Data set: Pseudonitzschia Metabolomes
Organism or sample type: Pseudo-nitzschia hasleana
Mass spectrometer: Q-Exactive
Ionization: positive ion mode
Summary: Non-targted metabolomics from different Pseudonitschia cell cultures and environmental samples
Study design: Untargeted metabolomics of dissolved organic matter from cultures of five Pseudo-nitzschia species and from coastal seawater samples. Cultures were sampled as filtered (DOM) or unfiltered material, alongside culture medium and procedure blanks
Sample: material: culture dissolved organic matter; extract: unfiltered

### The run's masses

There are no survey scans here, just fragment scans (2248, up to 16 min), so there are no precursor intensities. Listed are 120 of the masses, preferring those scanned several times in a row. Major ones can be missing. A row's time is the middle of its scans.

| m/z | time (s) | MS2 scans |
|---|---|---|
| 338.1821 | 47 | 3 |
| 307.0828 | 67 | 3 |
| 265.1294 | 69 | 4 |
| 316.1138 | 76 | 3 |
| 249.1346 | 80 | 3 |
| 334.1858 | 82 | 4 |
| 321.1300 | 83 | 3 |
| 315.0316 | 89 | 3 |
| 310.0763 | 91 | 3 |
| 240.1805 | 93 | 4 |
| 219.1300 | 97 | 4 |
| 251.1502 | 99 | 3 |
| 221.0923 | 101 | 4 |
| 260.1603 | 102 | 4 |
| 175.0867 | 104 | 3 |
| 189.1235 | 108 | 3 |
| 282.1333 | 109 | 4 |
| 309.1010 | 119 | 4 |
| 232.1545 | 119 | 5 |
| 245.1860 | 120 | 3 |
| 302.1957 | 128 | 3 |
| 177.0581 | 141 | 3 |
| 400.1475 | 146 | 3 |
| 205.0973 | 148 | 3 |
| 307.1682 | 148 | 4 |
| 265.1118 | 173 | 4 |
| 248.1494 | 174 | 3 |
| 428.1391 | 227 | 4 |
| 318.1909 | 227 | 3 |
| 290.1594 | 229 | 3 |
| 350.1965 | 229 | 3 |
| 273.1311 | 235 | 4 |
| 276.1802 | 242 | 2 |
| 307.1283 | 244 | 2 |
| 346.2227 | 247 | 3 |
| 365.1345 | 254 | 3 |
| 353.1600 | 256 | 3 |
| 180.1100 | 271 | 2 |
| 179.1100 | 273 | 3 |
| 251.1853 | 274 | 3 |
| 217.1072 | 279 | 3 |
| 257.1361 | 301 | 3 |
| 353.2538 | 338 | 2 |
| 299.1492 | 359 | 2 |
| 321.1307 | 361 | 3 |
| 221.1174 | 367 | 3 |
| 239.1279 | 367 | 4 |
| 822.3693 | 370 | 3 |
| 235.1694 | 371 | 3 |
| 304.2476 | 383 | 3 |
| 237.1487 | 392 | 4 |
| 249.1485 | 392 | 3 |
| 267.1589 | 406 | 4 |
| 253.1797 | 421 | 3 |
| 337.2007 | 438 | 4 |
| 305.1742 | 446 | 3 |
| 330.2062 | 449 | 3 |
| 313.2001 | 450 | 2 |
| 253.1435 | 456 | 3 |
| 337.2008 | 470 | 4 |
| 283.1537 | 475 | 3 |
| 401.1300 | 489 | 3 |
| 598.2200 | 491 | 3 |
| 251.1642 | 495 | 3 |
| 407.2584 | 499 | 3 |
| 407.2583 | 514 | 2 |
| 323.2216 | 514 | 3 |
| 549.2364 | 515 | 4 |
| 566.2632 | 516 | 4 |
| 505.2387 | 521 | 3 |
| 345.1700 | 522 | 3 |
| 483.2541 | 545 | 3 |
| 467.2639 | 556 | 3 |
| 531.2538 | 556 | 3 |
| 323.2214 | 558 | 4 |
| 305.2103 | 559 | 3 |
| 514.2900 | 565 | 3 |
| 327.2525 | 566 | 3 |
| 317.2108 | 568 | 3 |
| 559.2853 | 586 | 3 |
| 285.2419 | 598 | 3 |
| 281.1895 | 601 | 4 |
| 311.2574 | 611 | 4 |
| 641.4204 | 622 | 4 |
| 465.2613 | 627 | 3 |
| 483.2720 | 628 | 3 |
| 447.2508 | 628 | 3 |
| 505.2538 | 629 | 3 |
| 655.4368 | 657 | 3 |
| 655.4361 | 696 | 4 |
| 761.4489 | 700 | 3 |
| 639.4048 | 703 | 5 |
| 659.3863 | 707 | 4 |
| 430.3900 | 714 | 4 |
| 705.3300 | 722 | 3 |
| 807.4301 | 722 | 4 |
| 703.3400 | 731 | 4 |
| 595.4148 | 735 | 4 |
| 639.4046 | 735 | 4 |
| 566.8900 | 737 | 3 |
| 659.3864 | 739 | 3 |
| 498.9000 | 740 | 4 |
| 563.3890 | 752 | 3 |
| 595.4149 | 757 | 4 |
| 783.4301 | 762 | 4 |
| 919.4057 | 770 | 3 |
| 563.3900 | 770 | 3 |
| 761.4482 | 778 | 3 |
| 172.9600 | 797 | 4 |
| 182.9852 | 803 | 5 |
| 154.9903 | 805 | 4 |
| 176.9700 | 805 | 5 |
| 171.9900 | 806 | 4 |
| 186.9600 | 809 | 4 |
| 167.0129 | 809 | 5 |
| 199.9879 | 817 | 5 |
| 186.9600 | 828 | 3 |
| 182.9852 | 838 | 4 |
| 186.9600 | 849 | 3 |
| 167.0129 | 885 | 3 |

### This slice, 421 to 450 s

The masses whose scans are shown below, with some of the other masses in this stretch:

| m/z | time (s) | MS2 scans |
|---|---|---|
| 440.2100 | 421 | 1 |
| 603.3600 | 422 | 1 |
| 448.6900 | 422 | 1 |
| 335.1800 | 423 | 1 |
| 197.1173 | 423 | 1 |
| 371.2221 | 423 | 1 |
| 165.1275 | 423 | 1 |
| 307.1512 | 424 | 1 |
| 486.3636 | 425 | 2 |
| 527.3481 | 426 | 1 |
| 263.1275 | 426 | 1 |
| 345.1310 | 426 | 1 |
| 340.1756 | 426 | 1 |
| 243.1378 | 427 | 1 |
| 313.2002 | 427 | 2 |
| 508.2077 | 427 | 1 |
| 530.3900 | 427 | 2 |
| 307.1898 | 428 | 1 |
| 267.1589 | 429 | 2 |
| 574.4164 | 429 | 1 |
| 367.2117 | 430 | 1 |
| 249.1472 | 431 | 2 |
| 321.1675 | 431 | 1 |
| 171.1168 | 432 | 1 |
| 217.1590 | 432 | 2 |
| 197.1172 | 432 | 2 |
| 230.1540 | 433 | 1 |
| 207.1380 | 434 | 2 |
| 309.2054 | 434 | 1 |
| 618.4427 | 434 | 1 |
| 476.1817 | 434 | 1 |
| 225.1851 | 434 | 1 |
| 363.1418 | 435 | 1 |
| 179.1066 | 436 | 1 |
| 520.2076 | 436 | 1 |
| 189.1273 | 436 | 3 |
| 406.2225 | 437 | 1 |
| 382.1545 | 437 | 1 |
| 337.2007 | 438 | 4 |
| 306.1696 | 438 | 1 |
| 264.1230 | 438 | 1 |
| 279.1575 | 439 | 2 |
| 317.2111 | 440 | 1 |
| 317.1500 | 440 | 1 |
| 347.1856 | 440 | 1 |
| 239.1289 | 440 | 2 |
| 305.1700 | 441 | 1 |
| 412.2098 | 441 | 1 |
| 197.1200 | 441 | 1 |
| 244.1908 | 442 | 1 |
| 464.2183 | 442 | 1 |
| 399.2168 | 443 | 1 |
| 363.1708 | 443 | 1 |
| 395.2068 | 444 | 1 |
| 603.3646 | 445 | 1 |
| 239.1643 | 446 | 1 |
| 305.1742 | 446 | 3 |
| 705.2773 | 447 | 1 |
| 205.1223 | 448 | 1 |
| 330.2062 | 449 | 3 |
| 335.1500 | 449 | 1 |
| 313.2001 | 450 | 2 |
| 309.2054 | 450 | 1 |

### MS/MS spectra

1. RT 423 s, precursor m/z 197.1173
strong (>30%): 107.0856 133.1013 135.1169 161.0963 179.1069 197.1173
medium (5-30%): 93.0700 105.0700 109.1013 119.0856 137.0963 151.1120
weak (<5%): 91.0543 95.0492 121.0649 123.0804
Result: Level 2: Loliolide | C11H16O3 | [M+H]+ | CC1(C)CC(O)CC2(C)OC(=O)C=C12.
Assigned peaks: m/z 91.0543 C7H7+ loss of C4H10O3; m/z 93.0700 C7H9+ loss of C4H8O3; m/z 95.0492 C6H7O+ loss of C5H10O2; m/z 105.0700 C8H9+ loss of C3H8O3; m/z 107.0856 C8H11+ loss of C3H6O3; m/z 109.1013 C8H13+ loss of C3H4O3; m/z 119.0856 C9H11+ loss of C2H6O3; m/z 121.0649 C8H9O+ loss of C3H8O2; m/z 123.0804 C8H11O+ loss of C3H6O2; m/z 133.1013 C10H13+ loss of CH2O2 + H2O; m/z 135.1169 C10H15+ loss of CH2O3; m/z 137.0963 C9H13O+ loss of C2H4O2; m/z 151.1120 C10H15O+ loss of CH2O2; m/z 161.0963 C11H13O+ loss of 2 H2O; m/z 179.1069 C11H15O2+ loss of H2O; m/z 197.1173 C11H17O3+ (precursor)

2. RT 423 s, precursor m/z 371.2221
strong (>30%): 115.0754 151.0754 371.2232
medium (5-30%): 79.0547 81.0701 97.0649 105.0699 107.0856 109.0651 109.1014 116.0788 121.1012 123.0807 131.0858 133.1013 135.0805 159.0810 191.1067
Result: Best ion formula, uncertain: C23H31O4+.
Assigned peaks: m/z 79.0547 C6H7+; m/z 81.0701 C6H9+; m/z 97.0649 C6H9O+; m/z 105.0699 C8H9+; m/z 107.0856 C8H11+; m/z 109.0651 C7H9O+; m/z 109.1014 C8H13+; m/z 115.0754 C6H11O2+; m/z 121.1012 C9H13+; m/z 123.0807 C8H11O+; m/z 131.0858 C10H11+; m/z 133.1013 C10H13+; m/z 135.0805 C9H11O+; m/z 151.0754 C9H11O2+; m/z 159.0810 C11H11O+; m/z 191.1067 C12H15O2+ loss of C11H16O2; m/z 371.2232 C23H31O4+ (precursor)

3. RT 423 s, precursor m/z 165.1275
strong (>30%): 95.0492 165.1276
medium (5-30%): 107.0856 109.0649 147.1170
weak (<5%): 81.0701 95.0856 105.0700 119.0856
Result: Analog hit: Cashmeran | CC1C(C)(C)C2=C(C(=O)CCC2)C1(C)C | [M+H]+ | delta -42.0470 | -C3H6. Ion C11H17O+, neutral C11H16O. The link is tentative.
Assigned peaks: m/z 81.0701 C6H9+ loss of C5H8O; m/z 95.0492 C6H7O+ loss of C5H10; m/z 95.0856 C7H11+ loss of C4H6O; m/z 105.0700 C8H9+ loss of C3H8O; m/z 107.0856 C8H11+ loss of C3H6O; m/z 109.0649 C7H9O+ loss of C4H8; m/z 119.0856 C9H11+ loss of C2H6O; m/z 147.1170 C11H15+ loss of H2O; m/z 165.1276 C11H17O+ (precursor)

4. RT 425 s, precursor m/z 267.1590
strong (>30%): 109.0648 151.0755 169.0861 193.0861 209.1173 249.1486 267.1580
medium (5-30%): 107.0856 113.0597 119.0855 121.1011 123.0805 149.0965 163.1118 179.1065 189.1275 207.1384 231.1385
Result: Level 3: related to the [M+H]+ ion of parthenolide, C=C1C(=O)OC2C1CCC(C)=CCCC1(C)OC21, with +H2O (+18.0106 Da). That gives C15H23O4+. The scaffold is a hypothesis.
Assigned peaks: m/z 107.0856 C8H11+ loss of C7H12O4; m/z 109.0648 C7H9O+ loss of C8H14O3; m/z 119.0855 C9H11+ loss of C6H12O4; m/z 121.1011 C9H13+ loss of C6H10O4; m/z 123.0805 C8H11O+ loss of C7H12O3; m/z 149.0965 C10H13O+ loss of C5H10O3; m/z 151.0755 C9H11O2+ loss of C6H12O2; m/z 163.1118 C11H15O+ loss of C4H8O3; m/z 169.0861 C9H13O3+ loss of C6H10O; m/z 179.1065 C11H15O2+ loss of C4H8O2; m/z 189.1275 C13H17O+ loss of C2H6O3; m/z 193.0861 C11H13O3+ loss of C4H10O; m/z 207.1384 C13H19O2+ loss of C2H4O2; m/z 209.1173 C12H17O3+ loss of C3H6O; m/z 231.1385 C15H19O2+ loss of 2 H2O; m/z 249.1486 C15H21O3+ loss of H2O; m/z 267.1580 C15H23O4+ (precursor)

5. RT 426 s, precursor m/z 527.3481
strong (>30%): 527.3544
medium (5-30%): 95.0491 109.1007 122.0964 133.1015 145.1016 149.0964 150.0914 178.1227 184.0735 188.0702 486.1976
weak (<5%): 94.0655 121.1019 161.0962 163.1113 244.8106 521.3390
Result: By mass alone: 150.0914 C9H12NO+, 149.0964 C10H13O+, 145.1016 C11H13+, 133.1015 C10H13+, 122.0964 C8H12N+, 95.0491 C6H7O+, 94.0655 C6H8N+. Formula: undetermined. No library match.

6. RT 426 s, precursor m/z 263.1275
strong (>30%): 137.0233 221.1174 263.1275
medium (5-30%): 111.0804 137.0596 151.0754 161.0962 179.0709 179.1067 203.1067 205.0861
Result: Ion formula C15H19O4+; adduct and structure open.
Assigned peaks: m/z 111.0804 C7H11O+ loss of C8H8O3; m/z 137.0233 C7H5O3+ loss of C8H14O; m/z 137.0596 C8H9O2+ loss of C7H10O2; m/z 151.0754 C9H11O2+ loss of C6H8O2; m/z 161.0962 C11H13O+ loss of C4H6O3; m/z 179.0709 C10H11O3+ loss of C5H8O; m/z 179.1067 C11H15O2+ loss of C4H4O2; m/z 203.1067 C13H15O2+ loss of C2H4O2; m/z 205.0861 C12H13O3+ loss of C3H6O; m/z 221.1174 C13H17O3+ loss of C2H2O; m/z 263.1275 C15H19O4+ (precursor)

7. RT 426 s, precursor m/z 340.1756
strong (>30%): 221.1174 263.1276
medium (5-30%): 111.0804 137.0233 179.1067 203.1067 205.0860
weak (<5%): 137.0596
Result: Ion C17H26NO6+, likely [M+NH4]+ of C17H22O6; structure open.
Assigned peaks: m/z 111.0804 C7H11O+; m/z 137.0233 C7H5O3+; m/z 137.0596 C8H9O2+; m/z 179.1067 C11H15O2+ loss of C6H11NO4; m/z 203.1067 C13H15O2+ loss of C4H11NO4; m/z 205.0860 C12H13O3+ loss of C5H13NO3; m/z 221.1174 C13H17O3+ loss of C4H9NO3; m/z 263.1276 C15H19O4+ loss of C2H7NO2

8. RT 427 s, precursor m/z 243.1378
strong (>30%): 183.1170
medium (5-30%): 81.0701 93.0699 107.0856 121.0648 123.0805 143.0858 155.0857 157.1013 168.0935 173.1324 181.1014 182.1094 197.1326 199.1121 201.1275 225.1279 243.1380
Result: Ion formula C16H19O2+; adduct and structure open.
Assigned peaks: m/z 81.0701 C6H9+ loss of C10H10O2; m/z 93.0699 C7H9+ loss of C9H10O2; m/z 107.0856 C8H11+ loss of C8H8O2; m/z 121.0648 C8H9O+ loss of C8H10O; m/z 123.0805 C8H11O+ loss of C8H8O; m/z 143.0858 C11H11+ loss of C5H8O2; m/z 155.0857 C12H11+ loss of C4H8O2; m/z 157.1013 C12H13+ loss of C4H6O2; m/z 168.0935 C13H12+•; m/z 173.1324 C13H17+ loss of C3H2O2; m/z 181.1014 C14H13+ loss of C2H6O2; m/z 182.1094 C14H14+•; m/z 183.1170 C14H15+ loss of C2H4O2; m/z 197.1326 C15H17+ loss of CH2O2; m/z 199.1121 C14H15O+ loss of C2H4O; m/z 201.1275 C14H17O+ loss of C2H2O; m/z 225.1279 C16H17O+ loss of H2O; m/z 243.1380 C16H19O2+ (precursor)

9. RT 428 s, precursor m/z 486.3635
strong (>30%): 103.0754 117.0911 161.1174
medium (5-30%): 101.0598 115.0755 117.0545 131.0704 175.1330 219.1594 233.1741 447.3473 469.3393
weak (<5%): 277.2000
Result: Ion C23H52NO9+, likely [M+NH4]+ of C23H48O9; structure open.
Assigned peaks: m/z 101.0598 C5H9O2+; m/z 103.0754 C5H11O2+; m/z 115.0755 C6H11O2+; m/z 117.0545 C5H9O3+; m/z 117.0911 C6H13O2+; m/z 131.0704 C6H11O3+; m/z 161.1174 C8H17O3+; m/z 175.1330 C9H19O3+; m/z 219.1594 C11H23O4+; m/z 233.1741 C12H25O4+

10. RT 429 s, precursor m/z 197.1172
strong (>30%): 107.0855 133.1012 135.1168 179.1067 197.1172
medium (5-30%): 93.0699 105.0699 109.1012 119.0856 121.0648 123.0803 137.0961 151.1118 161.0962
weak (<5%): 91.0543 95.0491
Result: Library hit: Loliolide; C11H16O3; [M+H]+; CC1(C)CC(O)CC2(C)OC(=O)C=C12.
Assigned peaks: m/z 91.0543 C7H7+ loss of C4H10O3; m/z 93.0699 C7H9+ loss of C4H8O3; m/z 95.0491 C6H7O+ loss of C5H10O2; m/z 105.0699 C8H9+ loss of C3H8O3; m/z 107.0855 C8H11+ loss of C3H6O3; m/z 109.1012 C8H13+ loss of C3H4O3; m/z 119.0856 C9H11+ loss of C2H6O3; m/z 121.0648 C8H9O+ loss of C3H8O2; m/z 123.0803 C8H11O+ loss of C3H6O2; m/z 133.1012 C10H13+ loss of CH2O2 + H2O; m/z 135.1168 C10H15+ loss of CH2O3; m/z 137.0961 C9H13O+ loss of C2H4O2; m/z 151.1118 C10H15O+ loss of CH2O2; m/z 161.0962 C11H13O+ loss of 2 H2O; m/z 179.1067 C11H15O2+ loss of H2O; m/z 197.1172 C11H17O3+ (precursor)

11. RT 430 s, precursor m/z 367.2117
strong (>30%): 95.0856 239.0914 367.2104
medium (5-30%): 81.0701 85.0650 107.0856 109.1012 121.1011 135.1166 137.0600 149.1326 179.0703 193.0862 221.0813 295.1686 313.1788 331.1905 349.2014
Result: Best ion formula, uncertain: C20H31O6+.
Assigned peaks: m/z 81.0701 C6H9+; m/z 85.0650 C5H9O+; m/z 95.0856 C7H11+; m/z 107.0856 C8H11+; m/z 109.1012 C8H13+; m/z 121.1011 C9H13+; m/z 135.1166 C10H15+; m/z 137.0600 C8H9O2+; m/z 149.1326 C11H17+; m/z 179.0703 C10H11O3+ loss of C10H20O3; m/z 193.0862 C11H13O3+ loss of C9H18O3; m/z 221.0813 C12H13O4+ loss of C8H18O2; m/z 239.0914 C12H15O5+ loss of C8H16O; m/z 295.1686 C20H23O2+; m/z 331.1905 C20H27O4+ loss of 2 H2O; m/z 349.2014 C20H29O5+ loss of H2O; m/z 367.2104 C20H31O6+ (precursor)

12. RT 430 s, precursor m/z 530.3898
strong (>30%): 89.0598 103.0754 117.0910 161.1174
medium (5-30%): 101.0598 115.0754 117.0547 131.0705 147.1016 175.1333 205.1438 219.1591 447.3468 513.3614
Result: Ion C25H56NO10+, likely [M+NH4]+ of C25H52O10; structure open. Likely class: Organooxygen compounds.
Assigned peaks: m/z 89.0598 C4H9O2+; m/z 101.0598 C5H9O2+; m/z 103.0754 C5H11O2+; m/z 115.0754 C6H11O2+; m/z 117.0547 C5H9O3+; m/z 117.0910 C6H13O2+; m/z 131.0705 C6H11O3+; m/z 147.1016 C7H15O3+; m/z 161.1174 C8H17O3+; m/z 175.1333 C9H19O3+; m/z 205.1438 C10H21O4+; m/z 219.1591 C11H23O4+

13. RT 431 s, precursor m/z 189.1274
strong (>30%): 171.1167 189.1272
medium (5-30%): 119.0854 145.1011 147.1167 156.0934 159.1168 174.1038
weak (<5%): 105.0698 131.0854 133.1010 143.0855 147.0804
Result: Ion formula C13H17O+; adduct and structure open.
Assigned peaks: m/z 105.0698 C8H9+ loss of C5H8O; m/z 119.0854 C9H11+ loss of C4H6O; m/z 131.0854 C10H11+ loss of C3H6O; m/z 133.1010 C10H13+ loss of C3H4O; m/z 143.0855 C11H11+ loss of C2H6O; m/z 145.1011 C11H13+ loss of C2H4O; m/z 147.0804 C10H11O+ loss of C3H6; m/z 147.1167 C11H15+ loss of C2H2O; m/z 156.0934 C12H12+•; m/z 159.1168 C12H15+ loss of CH2O; m/z 171.1167 C13H15+ loss of H2O; m/z 189.1272 C13H17O+ (precursor)

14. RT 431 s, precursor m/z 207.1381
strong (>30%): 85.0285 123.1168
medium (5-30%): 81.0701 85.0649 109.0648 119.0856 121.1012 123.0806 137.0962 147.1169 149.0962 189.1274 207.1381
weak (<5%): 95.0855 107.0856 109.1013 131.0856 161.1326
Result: Ion formula C13H19O2+; adduct and structure open.
Assigned peaks: m/z 81.0701 C6H9+ loss of C7H10O2; m/z 85.0285 C4H5O2+ loss of C9H14; m/z 85.0649 C5H9O+ loss of C8H10O; m/z 95.0855 C7H11+ loss of C6H8O2; m/z 107.0856 C8H11+ loss of C5H8O2; m/z 109.0648 C7H9O+ loss of C6H10O; m/z 109.1013 C8H13+ loss of C5H6O2; m/z 119.0856 C9H11+ loss of C4H8O2; m/z 121.1012 C9H13+ loss of C4H6O2; m/z 123.0806 C8H11O+ loss of C5H8O; m/z 123.1168 C9H15+ loss of C4H4O2; m/z 131.0856 C10H11+ loss of C3H8O2; m/z 137.0962 C9H13O+ loss of C4H6O; m/z 147.1169 C11H15+ loss of C2H4O2; m/z 149.0962 C10H13O+ loss of C3H6O; m/z 161.1326 C12H17+ loss of CH2O2; m/z 189.1274 C13H17O+ loss of H2O; m/z 207.1381 C13H19O2+ (precursor)

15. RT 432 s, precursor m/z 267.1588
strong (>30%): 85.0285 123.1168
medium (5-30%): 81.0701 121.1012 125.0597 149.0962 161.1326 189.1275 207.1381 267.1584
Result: Ion formula C15H23O4+; adduct and structure open.
Assigned peaks: m/z 81.0701 C6H9+ loss of C9H14O4; m/z 85.0285 C4H5O2+ loss of C11H18O2; m/z 121.1012 C9H13+ loss of C6H10O4; m/z 123.1168 C9H15+ loss of C6H8O4; m/z 125.0597 C7H9O2+ loss of C8H14O2; m/z 149.0962 C10H13O+ loss of C5H10O3; m/z 161.1326 C12H17+ loss of C3H6O4; m/z 189.1275 C13H17O+ loss of C2H6O3; m/z 207.1381 C13H19O2+ loss of C2H4O2; m/z 267.1584 C15H23O4+ (precursor)

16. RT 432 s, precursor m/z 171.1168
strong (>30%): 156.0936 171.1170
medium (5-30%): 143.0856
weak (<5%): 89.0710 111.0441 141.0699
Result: Ion formula C13H15+; adduct and structure open.
Assigned peaks: m/z 141.0699 C11H9+ loss of C2H6; m/z 143.0856 C11H11+ loss of C2H4; m/z 156.0936 C12H12+•; m/z 171.1170 C13H15+ (precursor)

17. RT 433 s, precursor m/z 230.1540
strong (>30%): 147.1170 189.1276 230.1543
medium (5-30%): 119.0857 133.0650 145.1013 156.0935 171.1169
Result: Ion formula C15H20NO+; adduct and structure open.
Assigned peaks: m/z 119.0857 C9H11+ loss of C6H9NO; m/z 133.0650 C9H9O+ loss of C6H11N; m/z 145.1013 C11H13+ loss of C4H7NO; m/z 147.1170 C11H15+ loss of C4H5NO; m/z 171.1169 C13H15+ loss of C2H5NO; m/z 189.1276 C13H17O+ loss of C2H3N; m/z 230.1543 C15H20NO+ (precursor)

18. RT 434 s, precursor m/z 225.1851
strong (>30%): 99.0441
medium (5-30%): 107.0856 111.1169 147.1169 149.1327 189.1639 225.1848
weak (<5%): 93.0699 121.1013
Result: Ion formula C14H25O2+; adduct and structure open.
Assigned peaks: m/z 93.0699 C7H9+ loss of C7H16O2; m/z 99.0441 C5H7O2+ loss of C9H18; m/z 107.0856 C8H11+ loss of C6H14O2; m/z 111.1169 C8H15+ loss of C6H10O2; m/z 121.1013 C9H13+ loss of C5H12O2; m/z 147.1169 C11H15+; m/z 149.1327 C11H17+ loss of C3H8O2; m/z 189.1639 C14H21+ loss of 2 H2O; m/z 225.1848 C14H25O2+ (precursor)

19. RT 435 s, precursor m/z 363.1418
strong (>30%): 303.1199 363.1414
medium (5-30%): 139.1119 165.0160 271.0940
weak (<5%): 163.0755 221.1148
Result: Ion C17H24NaO7+, likely [M+Na]+ of C17H24O7; structure open.
Assigned peaks: m/z 139.1119 C9H15O+; m/z 163.0755 C10H11O2+; m/z 165.0160 C6H6NaO4+ loss of C11H18O3; m/z 221.1148 C11H18NaO3+ loss of C6H6O4; m/z 271.0940 C14H16NaO4+ loss of C3H8O3; m/z 303.1199 C15H20NaO5+ loss of C2H4O2; m/z 363.1414 C17H24NaO7+ (precursor)

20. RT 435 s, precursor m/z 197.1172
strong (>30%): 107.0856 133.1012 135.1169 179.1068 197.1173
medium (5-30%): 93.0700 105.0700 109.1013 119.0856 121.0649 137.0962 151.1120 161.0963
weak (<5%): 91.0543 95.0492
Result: C11H16O3, seen as [M+H]+. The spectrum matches Loliolide, CC1(C)CC(O)CC2(C)OC(=O)C=C12 (MSI level 2). Regioisomers cannot be ruled out by MS2.
Assigned peaks: m/z 91.0543 C7H7+ loss of C4H10O3; m/z 93.0700 C7H9+ loss of C4H8O3; m/z 95.0492 C6H7O+ loss of C5H10O2; m/z 105.0700 C8H9+ loss of C3H8O3; m/z 107.0856 C8H11+ loss of C3H6O3; m/z 109.1013 C8H13+ loss of C3H4O3; m/z 119.0856 C9H11+ loss of C2H6O3; m/z 121.0649 C8H9O+ loss of C3H8O2; m/z 133.1012 C10H13+ loss of CH2O2 + H2O; m/z 135.1169 C10H15+ loss of CH2O3; m/z 137.0962 C9H13O+ loss of C2H4O2; m/z 151.1120 C10H15O+ loss of CH2O2; m/z 161.0963 C11H13O+ loss of 2 H2O; m/z 179.1068 C11H15O2+ loss of H2O; m/z 197.1173 C11H17O3+ (precursor)

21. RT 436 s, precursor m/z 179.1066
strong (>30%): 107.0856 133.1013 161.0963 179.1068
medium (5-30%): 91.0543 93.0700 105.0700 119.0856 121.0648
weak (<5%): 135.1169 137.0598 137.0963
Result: Ion formula C11H15O2+; adduct and structure open. Possibly formed in the source.
Assigned peaks: m/z 91.0543 C7H7+ loss of C4H8O2; m/z 93.0700 C7H9+ loss of C4H6O2; m/z 105.0700 C8H9+ loss of C3H6O2; m/z 107.0856 C8H11+ loss of C3H4O2; m/z 119.0856 C9H11+ loss of C2H4O2; m/z 121.0648 C8H9O+ loss of C3H6O; m/z 133.1013 C10H13+ loss of CH2O2; m/z 135.1169 C10H15+ loss of CO2; m/z 137.0598 C8H9O2+ loss of C3H6; m/z 137.0963 C9H13O+ loss of C2H2O; m/z 161.0963 C11H13O+ loss of H2O; m/z 179.1068 C11H15O2+ (precursor)

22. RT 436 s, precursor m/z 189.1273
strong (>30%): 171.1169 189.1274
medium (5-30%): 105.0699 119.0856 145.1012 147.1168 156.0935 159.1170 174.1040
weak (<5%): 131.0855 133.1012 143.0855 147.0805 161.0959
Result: Ion formula C13H17O+; adduct and structure open.
Assigned peaks: m/z 105.0699 C8H9+ loss of C5H8O; m/z 119.0856 C9H11+ loss of C4H6O; m/z 131.0855 C10H11+ loss of C3H6O; m/z 133.1012 C10H13+ loss of C3H4O; m/z 143.0855 C11H11+ loss of C2H6O; m/z 145.1012 C11H13+ loss of C2H4O; m/z 147.0805 C10H11O+ loss of C3H6; m/z 147.1168 C11H15+ loss of C2H2O; m/z 156.0935 C12H12+•; m/z 159.1170 C12H15+ loss of CH2O; m/z 161.0959 C11H13O+ loss of C2H4; m/z 171.1169 C13H15+ loss of H2O; m/z 174.1040 C12H14O+•; m/z 189.1274 C13H17O+ (precursor)

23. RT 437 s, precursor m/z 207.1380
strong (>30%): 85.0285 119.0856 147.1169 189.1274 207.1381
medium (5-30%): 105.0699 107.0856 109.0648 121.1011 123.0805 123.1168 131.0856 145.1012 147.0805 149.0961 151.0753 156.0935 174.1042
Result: Ion formula C13H19O2+; adduct and structure open.
Assigned peaks: m/z 85.0285 C4H5O2+ loss of C9H14; m/z 105.0699 C8H9+ loss of C5H10O2; m/z 107.0856 C8H11+ loss of C5H8O2; m/z 109.0648 C7H9O+ loss of C6H10O; m/z 119.0856 C9H11+ loss of C4H8O2; m/z 121.1011 C9H13+ loss of C4H6O2; m/z 123.0805 C8H11O+ loss of C5H8O; m/z 123.1168 C9H15+ loss of C4H4O2; m/z 131.0856 C10H11+ loss of C3H8O2; m/z 145.1012 C11H13+ loss of C2H6O2; m/z 147.0805 C10H11O+ loss of C3H8O; m/z 147.1169 C11H15+ loss of C2H4O2; m/z 149.0961 C10H13O+ loss of C3H6O; m/z 151.0753 C9H11O2+ loss of C4H8; m/z 156.0935 C12H12+•; m/z 174.1042 C12H14O+•; m/z 189.1274 C13H17O+ loss of H2O; m/z 207.1381 C13H19O2+ (precursor)

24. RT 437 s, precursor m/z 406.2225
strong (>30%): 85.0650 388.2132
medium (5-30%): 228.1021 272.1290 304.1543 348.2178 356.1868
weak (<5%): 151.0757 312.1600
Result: Ion C22H32NO6+, likely [M+H]+ of C22H31NO6; structure open.
Assigned peaks: m/z 85.0650 C5H9O+; m/z 151.0757 C9H11O2+; m/z 228.1021 C14H14NO2+ loss of C8H18O4; m/z 272.1290 C16H18NO3+ loss of C6H14O3; m/z 304.1543 C17H22NO4+ loss of C5H10O2; m/z 312.1600 C19H22NO3+; m/z 348.2178 C20H30NO4+ loss of C2H2O2; m/z 356.1868 C21H26NO4+; m/z 388.2132 C22H30NO5+ loss of H2O

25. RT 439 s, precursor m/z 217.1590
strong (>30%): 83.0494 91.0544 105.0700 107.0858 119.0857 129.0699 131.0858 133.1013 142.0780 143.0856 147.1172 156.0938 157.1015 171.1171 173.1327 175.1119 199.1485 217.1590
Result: Ion formula C15H21O+; adduct and structure open.
Assigned peaks: m/z 83.0494 C5H7O+ loss of C10H14; m/z 91.0544 C7H7+ loss of C8H14O; m/z 105.0700 C8H9+ loss of C7H12O; m/z 107.0858 C8H11+ loss of C7H10O; m/z 119.0857 C9H11+ loss of C6H10O; m/z 129.0699 C10H9+ loss of C5H12O; m/z 131.0858 C10H11+ loss of C5H10O; m/z 133.1013 C10H13+ loss of C5H8O; m/z 142.0780 C11H10+•; m/z 143.0856 C11H11+ loss of C4H10O; m/z 147.1172 C11H15+ loss of C4H6O; m/z 156.0938 C12H12+•; m/z 157.1015 C12H13+ loss of C3H8O; m/z 171.1171 C13H15+ loss of C2H6O; m/z 173.1327 C13H17+ loss of C2H4O; m/z 175.1119 C12H15O+ loss of C3H6; m/z 199.1485 C15H19+ loss of H2O; m/z 217.1590 C15H21O+ (precursor)

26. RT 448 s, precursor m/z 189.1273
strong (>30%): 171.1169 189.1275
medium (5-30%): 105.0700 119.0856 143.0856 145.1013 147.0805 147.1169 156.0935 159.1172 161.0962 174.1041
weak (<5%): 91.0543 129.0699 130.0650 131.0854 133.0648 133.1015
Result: Ion formula C13H17O+; adduct and structure open.
Assigned peaks: m/z 91.0543 C7H7+ loss of C6H10O; m/z 105.0700 C8H9+ loss of C5H8O; m/z 119.0856 C9H11+ loss of C4H6O; m/z 129.0699 C10H9+ loss of C3H8O; m/z 131.0854 C10H11+ loss of C3H6O; m/z 133.0648 C9H9O+ loss of C4H8; m/z 133.1015 C10H13+ loss of C3H4O; m/z 143.0856 C11H11+ loss of C2H6O; m/z 145.1013 C11H13+ loss of C2H4O; m/z 147.0805 C10H11O+ loss of C3H6; m/z 147.1169 C11H15+ loss of C2H2O; m/z 156.0935 C12H12+•; m/z 159.1172 C12H15+ loss of CH2O; m/z 161.0962 C11H13O+ loss of C2H4; m/z 171.1169 C13H15+ loss of H2O; m/z 189.1275 C13H17O+ (precursor)

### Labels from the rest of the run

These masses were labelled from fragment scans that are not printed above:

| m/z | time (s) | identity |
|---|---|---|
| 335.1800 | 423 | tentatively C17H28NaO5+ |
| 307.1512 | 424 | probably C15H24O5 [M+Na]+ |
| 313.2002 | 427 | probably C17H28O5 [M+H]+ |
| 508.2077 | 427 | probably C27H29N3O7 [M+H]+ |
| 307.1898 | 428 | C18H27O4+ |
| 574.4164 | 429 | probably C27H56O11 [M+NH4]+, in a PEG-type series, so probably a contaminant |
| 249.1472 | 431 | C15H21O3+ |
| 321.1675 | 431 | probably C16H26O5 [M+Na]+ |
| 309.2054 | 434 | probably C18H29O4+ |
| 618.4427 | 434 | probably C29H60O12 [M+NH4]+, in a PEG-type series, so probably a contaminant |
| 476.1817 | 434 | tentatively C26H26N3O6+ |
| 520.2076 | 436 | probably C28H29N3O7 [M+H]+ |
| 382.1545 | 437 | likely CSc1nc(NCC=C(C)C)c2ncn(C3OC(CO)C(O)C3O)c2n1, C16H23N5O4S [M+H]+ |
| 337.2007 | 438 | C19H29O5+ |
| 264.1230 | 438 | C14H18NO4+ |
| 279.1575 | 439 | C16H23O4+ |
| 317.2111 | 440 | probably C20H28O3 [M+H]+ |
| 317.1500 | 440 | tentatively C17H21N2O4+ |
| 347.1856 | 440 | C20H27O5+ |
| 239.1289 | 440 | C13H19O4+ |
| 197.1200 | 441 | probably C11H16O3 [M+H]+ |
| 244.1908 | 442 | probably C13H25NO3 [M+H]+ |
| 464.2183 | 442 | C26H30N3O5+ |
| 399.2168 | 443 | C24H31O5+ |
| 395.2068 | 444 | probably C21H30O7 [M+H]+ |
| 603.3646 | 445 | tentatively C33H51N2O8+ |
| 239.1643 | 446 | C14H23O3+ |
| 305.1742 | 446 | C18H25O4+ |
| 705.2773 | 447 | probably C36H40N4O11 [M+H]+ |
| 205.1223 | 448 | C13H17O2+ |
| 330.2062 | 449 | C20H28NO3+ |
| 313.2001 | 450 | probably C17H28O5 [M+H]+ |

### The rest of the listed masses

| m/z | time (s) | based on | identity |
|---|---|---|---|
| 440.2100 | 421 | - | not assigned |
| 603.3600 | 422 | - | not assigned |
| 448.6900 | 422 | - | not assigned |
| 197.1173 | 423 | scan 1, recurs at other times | putatively Loliolide, C11H16O3 [M+H]+ (perhaps background, or a peak's tail) |
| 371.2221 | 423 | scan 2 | tentatively C23H31O4+ |
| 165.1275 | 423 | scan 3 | probably C11H16O [M+H]+ |
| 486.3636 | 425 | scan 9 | probably C23H48O9 [M+NH4]+, in a PEG-type series, so probably a contaminant |
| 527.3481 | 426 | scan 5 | not assigned |
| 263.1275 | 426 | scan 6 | C15H19O4+ |
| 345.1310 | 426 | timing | probably [M+Na]+ of the molecule that gives 340.1756 (C17H22O6) |
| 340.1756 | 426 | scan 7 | probably C17H22O6 [M+NH4]+ |
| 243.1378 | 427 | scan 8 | C16H19O2+ |
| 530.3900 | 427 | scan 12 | probably C25H52O10 [M+NH4]+, in a PEG-type series, so probably a contaminant |
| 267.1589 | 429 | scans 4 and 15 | C15H23O4+ |
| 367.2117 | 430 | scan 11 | tentatively C20H31O6+ |
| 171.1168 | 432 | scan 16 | C13H15+ |
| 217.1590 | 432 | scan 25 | C15H21O+ |
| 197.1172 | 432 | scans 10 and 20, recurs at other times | putatively Loliolide, C11H16O3 [M+H]+ (perhaps background, or a peak's tail) |
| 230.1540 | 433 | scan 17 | C15H20NO+ |
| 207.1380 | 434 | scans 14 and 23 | C13H19O2+ |
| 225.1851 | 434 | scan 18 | C14H25O2+ |
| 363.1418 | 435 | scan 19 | probably C17H24O7 [M+Na]+ |
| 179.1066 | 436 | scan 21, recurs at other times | C11H15O2+ (perhaps background, or a peak's tail) |
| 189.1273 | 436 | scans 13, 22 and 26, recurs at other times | C13H17O+ (perhaps background, or a peak's tail) |
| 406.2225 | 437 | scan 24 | probably C22H31NO6 [M+H]+ |
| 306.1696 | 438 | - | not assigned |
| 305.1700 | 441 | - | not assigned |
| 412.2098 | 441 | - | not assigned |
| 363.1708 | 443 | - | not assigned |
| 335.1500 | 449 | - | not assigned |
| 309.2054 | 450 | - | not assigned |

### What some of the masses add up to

- At 426 s, 2 masses probably come from one molecule, C17H22O6: 340.1756 [M+NH4]+ and 345.1310 [M+Na]+.